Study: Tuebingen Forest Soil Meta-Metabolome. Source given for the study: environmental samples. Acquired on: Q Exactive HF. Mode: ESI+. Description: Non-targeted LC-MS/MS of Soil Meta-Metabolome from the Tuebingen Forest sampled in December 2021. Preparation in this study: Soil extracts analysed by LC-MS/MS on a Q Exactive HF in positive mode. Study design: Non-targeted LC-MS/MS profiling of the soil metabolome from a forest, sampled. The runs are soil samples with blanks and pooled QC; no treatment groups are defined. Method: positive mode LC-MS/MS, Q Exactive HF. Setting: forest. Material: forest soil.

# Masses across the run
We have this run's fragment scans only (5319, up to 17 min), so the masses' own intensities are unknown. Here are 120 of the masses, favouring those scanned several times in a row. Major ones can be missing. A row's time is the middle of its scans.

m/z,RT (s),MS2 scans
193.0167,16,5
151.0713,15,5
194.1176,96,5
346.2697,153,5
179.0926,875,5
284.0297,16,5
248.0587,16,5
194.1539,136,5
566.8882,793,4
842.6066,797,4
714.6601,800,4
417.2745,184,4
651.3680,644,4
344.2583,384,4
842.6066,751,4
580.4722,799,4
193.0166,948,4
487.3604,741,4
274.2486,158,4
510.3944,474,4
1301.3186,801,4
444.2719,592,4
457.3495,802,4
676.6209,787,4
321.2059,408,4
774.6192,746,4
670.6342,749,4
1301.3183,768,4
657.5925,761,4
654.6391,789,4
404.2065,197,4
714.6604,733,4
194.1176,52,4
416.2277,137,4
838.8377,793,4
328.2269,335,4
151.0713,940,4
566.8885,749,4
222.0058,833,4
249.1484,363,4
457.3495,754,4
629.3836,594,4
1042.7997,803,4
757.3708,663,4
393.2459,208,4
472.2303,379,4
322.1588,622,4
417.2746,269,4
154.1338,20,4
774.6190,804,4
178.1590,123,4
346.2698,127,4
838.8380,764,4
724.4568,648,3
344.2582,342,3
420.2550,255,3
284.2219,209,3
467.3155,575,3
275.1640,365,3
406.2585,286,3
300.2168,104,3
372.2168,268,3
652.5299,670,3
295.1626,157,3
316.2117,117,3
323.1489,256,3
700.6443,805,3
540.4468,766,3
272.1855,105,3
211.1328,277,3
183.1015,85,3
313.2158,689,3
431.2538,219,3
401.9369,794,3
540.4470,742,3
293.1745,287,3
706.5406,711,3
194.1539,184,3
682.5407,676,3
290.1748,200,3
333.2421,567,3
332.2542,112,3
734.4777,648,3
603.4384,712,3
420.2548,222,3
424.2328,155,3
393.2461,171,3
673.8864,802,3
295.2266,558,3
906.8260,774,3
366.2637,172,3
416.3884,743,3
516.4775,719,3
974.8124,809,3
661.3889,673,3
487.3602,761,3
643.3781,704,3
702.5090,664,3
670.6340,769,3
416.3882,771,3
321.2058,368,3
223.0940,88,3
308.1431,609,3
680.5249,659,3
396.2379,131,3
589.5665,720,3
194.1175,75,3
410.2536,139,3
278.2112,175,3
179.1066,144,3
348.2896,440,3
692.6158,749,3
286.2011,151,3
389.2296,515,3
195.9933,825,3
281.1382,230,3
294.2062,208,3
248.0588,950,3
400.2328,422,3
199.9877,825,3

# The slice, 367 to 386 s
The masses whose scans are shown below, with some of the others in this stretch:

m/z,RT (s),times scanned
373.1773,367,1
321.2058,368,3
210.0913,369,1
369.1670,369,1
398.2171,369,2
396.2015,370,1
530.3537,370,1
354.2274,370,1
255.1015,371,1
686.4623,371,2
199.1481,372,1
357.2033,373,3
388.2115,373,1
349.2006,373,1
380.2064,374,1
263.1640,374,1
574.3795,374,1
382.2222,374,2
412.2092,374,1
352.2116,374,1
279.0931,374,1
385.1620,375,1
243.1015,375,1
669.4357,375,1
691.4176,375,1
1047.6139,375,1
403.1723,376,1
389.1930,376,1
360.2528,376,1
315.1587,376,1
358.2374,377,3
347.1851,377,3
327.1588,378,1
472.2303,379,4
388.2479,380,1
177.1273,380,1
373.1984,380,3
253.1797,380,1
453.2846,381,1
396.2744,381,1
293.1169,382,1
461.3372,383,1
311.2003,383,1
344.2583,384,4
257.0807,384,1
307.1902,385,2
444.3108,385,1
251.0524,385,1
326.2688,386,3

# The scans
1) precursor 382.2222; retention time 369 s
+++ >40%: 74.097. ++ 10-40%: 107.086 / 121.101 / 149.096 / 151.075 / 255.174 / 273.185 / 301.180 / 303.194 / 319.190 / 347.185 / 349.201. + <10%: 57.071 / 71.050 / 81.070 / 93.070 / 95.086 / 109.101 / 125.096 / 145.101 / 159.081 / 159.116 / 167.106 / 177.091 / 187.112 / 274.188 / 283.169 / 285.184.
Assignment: Ion formula C20H32NO6+; adduct and structure open.
Peaks:
- 57.071 C4H9+
- 71.050 C4H7O+
- 81.070 C6H9+
- 93.070 C7H9+
- 95.086 C7H11+
- 107.086 C8H11+
- 109.101 C8H13+
- 125.096 C8H13O+
- 151.075 C9H11O2+
- 159.081 C11H11O+
- 167.106 C10H15O2+
- 177.091 C11H13O2+
- 187.112 C13H15O+ (loss of C7H17NO5)
- 273.185 C18H25O2+ (loss of C2H7NO4)
- 283.169 C19H23O2+
- 301.180 C19H25O3+
- 347.185 C20H27O5+ (loss of H2O + NH3)

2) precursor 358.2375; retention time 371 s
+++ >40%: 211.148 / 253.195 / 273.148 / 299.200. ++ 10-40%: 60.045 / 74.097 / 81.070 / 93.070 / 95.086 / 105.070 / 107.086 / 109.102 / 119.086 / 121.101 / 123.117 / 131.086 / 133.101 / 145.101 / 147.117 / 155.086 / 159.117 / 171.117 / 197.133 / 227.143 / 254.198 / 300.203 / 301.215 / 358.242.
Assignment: Ion formula C22H32NO3+; adduct and structure open. Likely class: Prenol lipids.
Peaks:
- 60.045 C2H6NO+
- 74.097 C4H12N+
- 81.070 C6H9+
- 93.070 C7H9+
- 95.086 C7H11+
- 105.070 C8H9+
- 107.086 C8H11+
- 109.102 C8H13+
- 119.086 C9H11+
- 155.086 C12H11+
- 171.117 C13H15+ (loss of C9H17NO3)
- 197.133 C15H17+ (loss of C7H15NO3)
- 211.148 C16H19+ (loss of C6H13NO3)
- 227.143 C16H19O+ (loss of C6H13NO2)
- 253.195 C19H25+ (loss of C3H7NO3)
- 273.148 C17H21O3+ (loss of C5H11N)
- 358.242 precursor

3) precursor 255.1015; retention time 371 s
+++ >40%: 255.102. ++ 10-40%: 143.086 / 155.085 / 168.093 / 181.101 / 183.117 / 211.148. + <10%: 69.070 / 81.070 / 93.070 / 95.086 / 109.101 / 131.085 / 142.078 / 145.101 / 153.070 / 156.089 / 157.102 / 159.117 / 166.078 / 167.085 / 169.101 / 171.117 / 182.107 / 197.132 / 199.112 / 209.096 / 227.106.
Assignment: Ion formula C16H15O3+; adduct and structure open.
Peaks:
- 69.070 C5H9+ (loss of C11H6O3)
- 81.070 C6H9+ (loss of C10H6O3)
- 93.070 C7H9+ (loss of C9H6O3)
- 142.078 C11H10+•
- 143.086 C11H11+ (loss of C5H4O3)
- 153.070 C12H9+ (loss of C4H6O3)
- 155.085 C12H11+ (loss of C4H4O3)
- 157.102 C12H13+ (loss of C4H2O3)
- 166.078 C13H10+•
- 167.085 C13H11+ (loss of C3H4O3)
- 168.093 C13H12+•
- 169.101 C13H13+ (loss of C3H2O3)
- 171.117 C13H15+ (loss of C3O3)
- 181.101 C14H13+ (loss of C2H2O3)
- 183.117 C14H15+ (loss of C2O3)
- 199.112 C14H15O+ (loss of C2O2)
- 209.096 C15H13O+ (loss of CH2O2)
- 227.106 C15H15O2+ (loss of CO)
- 255.102 precursor

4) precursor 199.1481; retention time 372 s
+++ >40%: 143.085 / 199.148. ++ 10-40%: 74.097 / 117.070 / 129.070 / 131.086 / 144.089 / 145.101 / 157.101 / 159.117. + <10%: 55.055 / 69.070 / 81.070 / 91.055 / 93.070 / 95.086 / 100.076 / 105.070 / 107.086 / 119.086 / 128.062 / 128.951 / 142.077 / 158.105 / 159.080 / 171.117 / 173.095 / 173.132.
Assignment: Ion formula C15H19+; adduct and structure open.
Peaks:
- 69.070 C5H9+ (loss of C10H10)
- 81.070 C6H9+ (loss of C9H10)
- 93.070 C7H9+ (loss of C8H10)
- 95.086 C7H11+ (loss of C8H8)
- 105.070 C8H9+ (loss of C7H10)
- 107.086 C8H11+ (loss of C7H8)
- 117.070 C9H9+ (loss of C6H10)
- 119.086 C9H11+ (loss of C6H8)
- 129.070 C10H9+ (loss of C5H10)
- 143.085 C11H11+ (loss of C4H8)
- 157.101 C12H13+ (loss of C3H6)
- 171.117 C13H15+ (loss of C2H4)
- 199.148 precursor

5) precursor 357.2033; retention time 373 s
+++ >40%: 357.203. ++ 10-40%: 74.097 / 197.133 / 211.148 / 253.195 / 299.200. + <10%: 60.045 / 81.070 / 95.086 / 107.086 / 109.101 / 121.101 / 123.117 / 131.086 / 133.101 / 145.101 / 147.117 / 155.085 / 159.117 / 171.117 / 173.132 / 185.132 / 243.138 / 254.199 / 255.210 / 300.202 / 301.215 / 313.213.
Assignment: Ion C20H30NaO4+, likely [M+Na]+ of C20H30O4; structure open.
Peaks:
- 81.070 C6H9+
- 95.086 C7H11+
- 107.086 C8H11+
- 109.101 C8H13+
- 155.085 C12H11+
- 171.117 C13H15+ (loss of C7H15NaO4)
- 185.132 C14H17+ (loss of C6H13NaO4)
- 197.133 C15H17+
- 211.148 C16H19+
- 243.138 C16H19O2+
- 253.195 C19H25+
- 357.203 precursor

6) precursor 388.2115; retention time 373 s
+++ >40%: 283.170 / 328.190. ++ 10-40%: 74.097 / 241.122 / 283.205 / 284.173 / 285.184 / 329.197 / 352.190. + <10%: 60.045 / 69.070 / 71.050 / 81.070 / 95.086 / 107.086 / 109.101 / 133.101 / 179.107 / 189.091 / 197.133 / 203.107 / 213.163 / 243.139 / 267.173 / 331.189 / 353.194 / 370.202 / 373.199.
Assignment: Ion formula C22H30NO5+; adduct and structure open.
Peaks:
- 60.045 C2H6NO+
- 69.070 C5H9+
- 71.050 C4H7O+
- 74.097 C4H12N+
- 81.070 C6H9+
- 95.086 C7H11+
- 107.086 C8H11+
- 109.101 C8H13+
- 179.107 C11H15O2+
- 189.091 C12H13O2+ (loss of C10H17NO3)
- 197.133 C15H17+ (loss of C7H13NO5)
- 203.107 C13H15O2+ (loss of C9H15NO3)
- 213.163 C16H21+ (loss of C6H9NO5)
- 241.122 C16H17O2+ (loss of C6H13NO3)
- 243.139 C16H19O2+ (loss of C6H11NO3)
- 283.170 C19H23O2+ (loss of C3H7NO3)
- 328.190 C20H26NO3+ (loss of C2H4O2)
- 352.190 C22H26NO3+ (loss of 2 H2O)
- 370.202 C22H28NO4+ (loss of H2O)

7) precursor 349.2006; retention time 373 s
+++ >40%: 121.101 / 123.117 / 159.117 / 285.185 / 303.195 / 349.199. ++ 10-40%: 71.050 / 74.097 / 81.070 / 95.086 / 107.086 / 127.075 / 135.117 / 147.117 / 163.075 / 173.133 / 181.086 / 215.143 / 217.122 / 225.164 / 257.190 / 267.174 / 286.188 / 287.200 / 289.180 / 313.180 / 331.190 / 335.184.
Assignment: Ion C20H29O5+, likely [M+H]+ of C20H28O5; structure open.
Peaks:
- 71.050 C4H7O+
- 81.070 C6H9+
- 95.086 C7H11+
- 107.086 C8H11+
- 127.075 C7H11O2+
- 163.075 C10H11O2+ (loss of C10H18O3)
- 181.086 C10H13O3+ (loss of C10H16O2)
- 215.143 C15H19O+ (loss of C5H10O4)
- 217.122 C14H17O2+ (loss of C6H12O3)
- 225.164 C17H21+ (loss of C3H8O5)
- 257.190 C18H25O+ (loss of C2H4O4)
- 285.185 C19H25O2+ (loss of CH2O2 + H2O)
- 287.200 C19H27O2+ (loss of CH2O3)
- 289.180 C18H25O3+ (loss of C2H4O2)
- 303.195 C19H27O3+ (loss of CH2O2)
- 313.180 C20H25O3+ (loss of 2 H2O)
- 331.190 C20H27O4+ (loss of H2O)
- 349.199 precursor

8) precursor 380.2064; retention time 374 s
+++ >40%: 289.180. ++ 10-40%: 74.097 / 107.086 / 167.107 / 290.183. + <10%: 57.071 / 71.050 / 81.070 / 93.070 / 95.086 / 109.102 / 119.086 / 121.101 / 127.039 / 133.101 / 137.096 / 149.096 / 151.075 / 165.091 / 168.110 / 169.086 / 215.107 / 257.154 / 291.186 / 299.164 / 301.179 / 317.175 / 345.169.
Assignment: Ion C20H30NO6+, likely [M+NH4]+ of C20H26O6; structure open.
Peaks:
- 107.086 C8H11+
- 127.039 C6H7O3+
- 167.107 C10H15O2+
- 169.086 C9H13O3+
- 289.180 C18H25O3+ (loss of C2H5NO3)
- 299.164 C19H23O3+

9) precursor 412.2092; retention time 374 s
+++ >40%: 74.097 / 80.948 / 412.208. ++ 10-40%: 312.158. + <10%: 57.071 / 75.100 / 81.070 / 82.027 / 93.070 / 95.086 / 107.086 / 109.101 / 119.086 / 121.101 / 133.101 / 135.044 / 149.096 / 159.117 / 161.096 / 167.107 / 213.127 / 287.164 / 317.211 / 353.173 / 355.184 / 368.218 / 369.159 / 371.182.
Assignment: Tentative composition C22H31NNaO5+. Another ion of the same compound would help confirm this.
Peaks:
- 57.071 C4H9+
- 74.097 C4H12N+
- 82.027 C2H5NNaO+
- 107.086 C8H11+
- 119.086 C9H11+
- 135.044 C8H7O2+
- 167.107 C10H15O2+
- 312.158 C17H23NNaO3+ (loss of C5H8O2)
- 353.173 C20H26NaO4+ (loss of C2H5NO)
- 371.182 C20H28NaO5+ (loss of C2H3N)
- 412.208 precursor

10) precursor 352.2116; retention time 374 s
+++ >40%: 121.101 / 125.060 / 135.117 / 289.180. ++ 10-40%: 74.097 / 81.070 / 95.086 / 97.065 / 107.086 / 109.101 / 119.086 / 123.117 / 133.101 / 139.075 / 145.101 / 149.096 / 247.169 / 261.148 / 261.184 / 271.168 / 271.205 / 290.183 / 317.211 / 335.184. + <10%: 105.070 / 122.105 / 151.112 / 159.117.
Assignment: Ion formula C19H30NO5+; adduct and structure open.
Peaks:
- 81.070 C6H9+
- 95.086 C7H11+
- 97.065 C6H9O+
- 105.070 C8H9+
- 107.086 C8H11+
- 109.101 C8H13+
- 119.086 C9H11+
- 125.060 C7H9O2+
- 139.075 C8H11O2+
- 151.112 C10H15O+
- 247.169 C16H23O2+ (loss of C3H7NO3)
- 289.180 C18H25O3+ (loss of CH5NO2)

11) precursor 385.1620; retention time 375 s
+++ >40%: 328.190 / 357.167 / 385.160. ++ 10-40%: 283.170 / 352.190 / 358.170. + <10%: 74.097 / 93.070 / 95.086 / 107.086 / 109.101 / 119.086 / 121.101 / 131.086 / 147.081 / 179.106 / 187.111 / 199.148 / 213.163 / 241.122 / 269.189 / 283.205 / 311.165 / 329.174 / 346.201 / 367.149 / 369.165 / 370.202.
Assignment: Comes out with scan 8, and together they fit one molecule, C20H26O6, as [M+NH4]+ there and [M+Na]+ here. Going by this scan only: Precursor loses CO to 357.167. By mass alone: 109.101 C8H13+, 107.086 C8H11+, 95.086 C7H11+, 74.097 C4H12N+. No confident formula. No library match.

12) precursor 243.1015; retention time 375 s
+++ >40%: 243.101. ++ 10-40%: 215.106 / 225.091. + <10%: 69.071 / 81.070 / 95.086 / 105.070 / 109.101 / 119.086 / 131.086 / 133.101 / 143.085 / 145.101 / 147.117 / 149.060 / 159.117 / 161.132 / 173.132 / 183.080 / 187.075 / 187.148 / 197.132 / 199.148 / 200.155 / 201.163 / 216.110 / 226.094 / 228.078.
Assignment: Ion formula C15H15O3+; adduct and structure open.
Peaks:
- 69.071 C5H9+ (loss of C10H6O3)
- 81.070 C6H9+ (loss of C9H6O3)
- 95.086 C7H11+ (loss of C8H4O3)
- 105.070 C8H9+ (loss of C7H6O3)
- 119.086 C9H11+ (loss of C6H4O3)
- 143.085 C11H11+ (loss of C4H4O3)
- 149.060 C9H9O2+ (loss of C6H6O)
- 183.080 C13H11O+ (loss of C2H4O2)
- 187.075 C12H11O2+ (loss of C3H4O)
- 215.106 C14H15O2+ (loss of CO)
- 225.091 C15H13O2+ (loss of H2O)
- 228.078 C14H12O3+•
- 243.101 precursor

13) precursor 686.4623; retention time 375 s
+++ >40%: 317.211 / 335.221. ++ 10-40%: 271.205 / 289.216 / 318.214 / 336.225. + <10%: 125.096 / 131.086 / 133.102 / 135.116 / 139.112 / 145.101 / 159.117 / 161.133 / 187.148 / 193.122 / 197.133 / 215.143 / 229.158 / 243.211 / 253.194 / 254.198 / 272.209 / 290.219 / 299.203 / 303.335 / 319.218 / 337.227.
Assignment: Ion formula C40H64NO8+; adduct and structure open. Another ion of the same compound would help confirm this.
Peaks:
- 161.133 C12H17+
- 197.133 C15H17+
- 215.143 C15H19O+
- 253.194 C19H25+
- 271.205 C19H27O+
- 289.216 C19H29O2+
- 317.211 C20H29O3+
- 335.221 C20H31O4+

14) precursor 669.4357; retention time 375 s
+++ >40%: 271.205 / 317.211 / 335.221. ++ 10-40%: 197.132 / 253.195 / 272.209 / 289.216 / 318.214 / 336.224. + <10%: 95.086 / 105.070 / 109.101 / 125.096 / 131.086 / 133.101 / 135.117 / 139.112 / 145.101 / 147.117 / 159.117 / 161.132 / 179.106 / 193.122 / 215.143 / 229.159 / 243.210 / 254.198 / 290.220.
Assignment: Ion formula C40H61O8+; adduct and structure open.
Peaks:
- 95.086 C7H11+
- 105.070 C8H9+
- 125.096 C8H13O+
- 139.112 C9H15O+
- 161.132 C12H17+
- 193.122 C12H17O2+
- 197.132 C15H17+
- 215.143 C15H19O+
- 243.210 C18H27+
- 253.195 C19H25+
- 271.205 C19H27O+
- 289.216 C19H29O2+
- 317.211 C20H29O3+

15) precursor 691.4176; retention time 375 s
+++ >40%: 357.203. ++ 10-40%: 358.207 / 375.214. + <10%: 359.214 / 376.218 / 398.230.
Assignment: Ion formula C40H60NaO8+; adduct and structure open. This scan alone may not settle the call.
Peaks:
- 357.203 C20H30NaO4+
- 375.214 C20H32NaO5+

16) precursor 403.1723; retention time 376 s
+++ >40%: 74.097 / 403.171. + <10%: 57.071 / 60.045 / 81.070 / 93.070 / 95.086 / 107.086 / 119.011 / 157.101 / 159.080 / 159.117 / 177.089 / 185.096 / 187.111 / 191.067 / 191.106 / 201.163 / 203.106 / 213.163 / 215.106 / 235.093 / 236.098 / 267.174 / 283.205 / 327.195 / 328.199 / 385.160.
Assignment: By mass alone: 159.080 C11H11O+, 74.097 C4H12N+. No confident formula. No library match.

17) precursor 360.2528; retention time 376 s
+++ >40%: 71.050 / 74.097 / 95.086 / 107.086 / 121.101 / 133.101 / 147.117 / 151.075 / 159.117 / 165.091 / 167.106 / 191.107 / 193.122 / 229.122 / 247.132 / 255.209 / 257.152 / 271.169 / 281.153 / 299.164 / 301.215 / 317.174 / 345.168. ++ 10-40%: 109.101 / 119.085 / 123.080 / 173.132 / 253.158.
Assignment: Tentative composition C22H34NO3+.
Peaks:
- 71.050 C4H7O+
- 74.097 C4H12N+
- 95.086 C7H11+
- 107.086 C8H11+
- 109.101 C8H13+
- 119.085 C9H11+
- 123.080 C8H11O+
- 151.075 C9H11O2+
- 165.091 C10H13O2+ (loss of C12H21NO)
- 167.106 C10H15O2+ (loss of C12H19NO)
- 191.107 C12H15O2+ (loss of C10H19NO)
- 193.122 C12H17O2+ (loss of C10H17NO)
- 229.122 C15H17O2+ (loss of C7H17NO)
- 271.169 C18H23O2+ (loss of C4H11NO)

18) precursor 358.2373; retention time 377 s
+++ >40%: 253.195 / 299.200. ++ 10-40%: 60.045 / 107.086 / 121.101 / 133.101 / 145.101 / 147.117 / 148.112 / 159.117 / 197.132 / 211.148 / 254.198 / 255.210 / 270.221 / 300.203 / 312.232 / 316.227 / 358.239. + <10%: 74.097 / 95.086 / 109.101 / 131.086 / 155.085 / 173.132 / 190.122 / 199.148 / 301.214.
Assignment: Ion formula C22H32NO3+; adduct and structure open. Likely class: Prenol lipids.
Peaks:
- 60.045 C2H6NO+
- 74.097 C4H12N+
- 95.086 C7H11+
- 107.086 C8H11+
- 109.101 C8H13+
- 148.112 C10H14N+
- 155.085 C12H11+
- 190.122 C12H16NO+ (loss of C10H16O2)
- 197.132 C15H17+ (loss of C7H15NO3)
- 199.148 C15H19+ (loss of C7H13NO3)
- 211.148 C16H19+ (loss of C6H13NO3)
- 253.195 C19H25+ (loss of C3H7NO3)
- 299.200 C20H27O2+ (loss of C2H5NO)
- 312.232 C21H30NO+ (loss of CH2O2)
- 316.227 C20H30NO2+ (loss of C2H2O)
- 358.239 precursor

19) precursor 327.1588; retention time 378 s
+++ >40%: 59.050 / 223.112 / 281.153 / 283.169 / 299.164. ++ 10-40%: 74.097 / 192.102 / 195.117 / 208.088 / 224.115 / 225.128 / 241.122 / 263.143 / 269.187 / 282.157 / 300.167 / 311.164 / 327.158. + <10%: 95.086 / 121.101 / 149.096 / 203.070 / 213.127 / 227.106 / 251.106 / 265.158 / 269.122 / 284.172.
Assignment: Ion formula C20H23O4+; adduct and structure open.
Ranked candidates:
- CC12CCCC3(C)C1=C(OC2=O)C(=O)c1cc(C(C)(C)O)ccc13 as [M+H]+, p=0.32
- Cc1c2c3c(cc(=O)c1C)CCC14C(=O)OC(CC1C)C(C2)C34O as [M+H]+, p=0.06
- CC1(C(=O)O)CCCC2(C)C1=C(O)C(=O)c1cc(C(C)(C)O)ccc12 as [M+H-H2O]+, p=0.05
- Cc1cc(=O)c(C)c2c3c1CC1C4CC(C)C(CC2)(C(=O)O4)C31O as [M+H]+, p=0.05
- other, p=0.52
Peaks:
- 59.050 C3H7O+
- 95.086 C7H11+
- 195.117 C15H15+ (loss of C5H8O4)
- 203.070 C12H11O3+ (loss of C8H12O)
- 208.088 C15H12O+•
- 213.127 C15H17O+ (loss of C5H6O3)
- 223.112 C16H15O+ (loss of C4H8O3)
- 225.128 C16H17O+ (loss of C4H6O3)
- 227.106 C15H15O2+ (loss of C5H8O2)
- 241.122 C16H17O2+ (loss of C4H6O2)
- 263.143 C19H19O+ (loss of CH2O2 + H2O)
- 281.153 C19H21O2+ (loss of CH2O2)
- 299.164 C19H23O3+ (loss of CO)
- 327.158 precursor

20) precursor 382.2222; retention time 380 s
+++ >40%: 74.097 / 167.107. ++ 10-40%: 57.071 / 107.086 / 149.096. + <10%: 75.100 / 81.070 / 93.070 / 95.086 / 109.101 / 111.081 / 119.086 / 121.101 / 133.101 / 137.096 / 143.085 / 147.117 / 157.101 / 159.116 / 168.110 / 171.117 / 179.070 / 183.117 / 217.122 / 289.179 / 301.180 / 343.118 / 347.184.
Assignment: Ion formula C20H32NO6+; adduct and structure open.
Peaks:
- 57.071 C4H9+
- 81.070 C6H9+
- 93.070 C7H9+
- 95.086 C7H11+
- 107.086 C8H11+
- 109.101 C8H13+
- 111.081 C7H11O+
- 119.086 C9H11+
- 137.096 C9H13O+
- 143.085 C11H11+
- 157.101 C12H13+
- 167.107 C10H15O2+
- 171.117 C13H15+
- 179.070 C10H11O3+
- 183.117 C14H15+
- 217.122 C14H17O2+ (loss of C6H15NO4)
- 301.180 C19H25O3+

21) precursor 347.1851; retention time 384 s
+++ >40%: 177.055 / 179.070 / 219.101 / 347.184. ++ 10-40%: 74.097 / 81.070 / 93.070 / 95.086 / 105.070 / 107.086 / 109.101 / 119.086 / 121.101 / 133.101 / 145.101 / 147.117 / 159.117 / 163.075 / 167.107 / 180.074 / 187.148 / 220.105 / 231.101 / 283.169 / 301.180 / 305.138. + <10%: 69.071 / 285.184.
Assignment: Ion C20H27O5+, likely [M+H]+ of C20H26O5; structure open.
Peaks:
- 69.071 C5H9+
- 81.070 C6H9+
- 93.070 C7H9+
- 95.086 C7H11+
- 105.070 C8H9+
- 107.086 C8H11+
- 109.101 C8H13+
- 119.086 C9H11+
- 163.075 C10H11O2+ (loss of C10H16O3)
- 167.107 C10H15O2+ (loss of C10H12O3)
- 177.055 C10H9O3+ (loss of C10H18O2)
- 179.070 C10H11O3+ (loss of C10H16O2)
- 187.148 C14H19+ (loss of C6H8O5)
- 219.101 C13H15O3+ (loss of C7H12O2)
- 231.101 C14H15O3+ (loss of C6H12O2)
- 283.169 C19H23O2+ (loss of CH2O2 + H2O)
- 301.180 C19H25O3+ (loss of CH2O2)
- 347.184 precursor

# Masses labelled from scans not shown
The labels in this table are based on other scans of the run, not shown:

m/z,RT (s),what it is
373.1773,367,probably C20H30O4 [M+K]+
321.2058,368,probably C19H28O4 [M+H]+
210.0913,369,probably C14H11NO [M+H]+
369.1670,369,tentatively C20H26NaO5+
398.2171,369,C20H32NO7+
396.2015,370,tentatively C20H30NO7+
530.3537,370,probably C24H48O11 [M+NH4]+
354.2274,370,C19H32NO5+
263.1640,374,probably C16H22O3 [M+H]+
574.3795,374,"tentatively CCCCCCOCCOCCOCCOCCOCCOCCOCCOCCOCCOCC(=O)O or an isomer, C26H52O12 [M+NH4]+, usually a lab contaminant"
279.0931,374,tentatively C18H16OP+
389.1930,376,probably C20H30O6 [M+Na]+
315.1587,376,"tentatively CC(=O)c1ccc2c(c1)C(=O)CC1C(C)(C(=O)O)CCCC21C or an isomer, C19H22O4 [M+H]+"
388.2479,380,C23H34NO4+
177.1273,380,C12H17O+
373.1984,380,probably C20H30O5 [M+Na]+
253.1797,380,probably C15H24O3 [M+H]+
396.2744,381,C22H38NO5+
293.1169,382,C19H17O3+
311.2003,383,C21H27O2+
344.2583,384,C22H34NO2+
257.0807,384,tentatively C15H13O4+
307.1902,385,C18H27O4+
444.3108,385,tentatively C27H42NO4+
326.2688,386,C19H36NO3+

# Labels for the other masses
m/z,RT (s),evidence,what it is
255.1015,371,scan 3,C16H15O3+
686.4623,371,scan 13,probably C40H64NO8+
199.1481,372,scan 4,C15H19+
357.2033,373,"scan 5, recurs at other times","probably C20H30O4 [M+Na]+ (perhaps background, or a peak's tail)"
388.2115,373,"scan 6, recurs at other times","C22H30NO5+ (perhaps background, or a peak's tail)"
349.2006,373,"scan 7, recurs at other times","probably C20H28O5 [M+H]+ (perhaps background, or a peak's tail)"
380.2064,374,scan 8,probably C20H26O6 [M+NH4]+
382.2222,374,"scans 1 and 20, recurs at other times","C20H32NO6+ (perhaps background, or a peak's tail)"
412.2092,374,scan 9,tentatively C22H31NNaO5+
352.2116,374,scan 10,C19H30NO5+
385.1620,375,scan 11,unlabelled
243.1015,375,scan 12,C15H15O3+
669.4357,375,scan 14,C40H61O8+
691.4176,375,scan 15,probably C40H60NaO8+
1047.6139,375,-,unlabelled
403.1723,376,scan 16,unlabelled
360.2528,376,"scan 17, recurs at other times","tentatively C22H34NO3+ (perhaps background, or a peak's tail)"
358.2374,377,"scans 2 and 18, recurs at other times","C22H32NO3+ (perhaps background, or a peak's tail)"
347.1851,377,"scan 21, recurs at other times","probably C20H26O5 [M+H]+ (perhaps background, or a peak's tail)"
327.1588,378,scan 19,C20H23O4+
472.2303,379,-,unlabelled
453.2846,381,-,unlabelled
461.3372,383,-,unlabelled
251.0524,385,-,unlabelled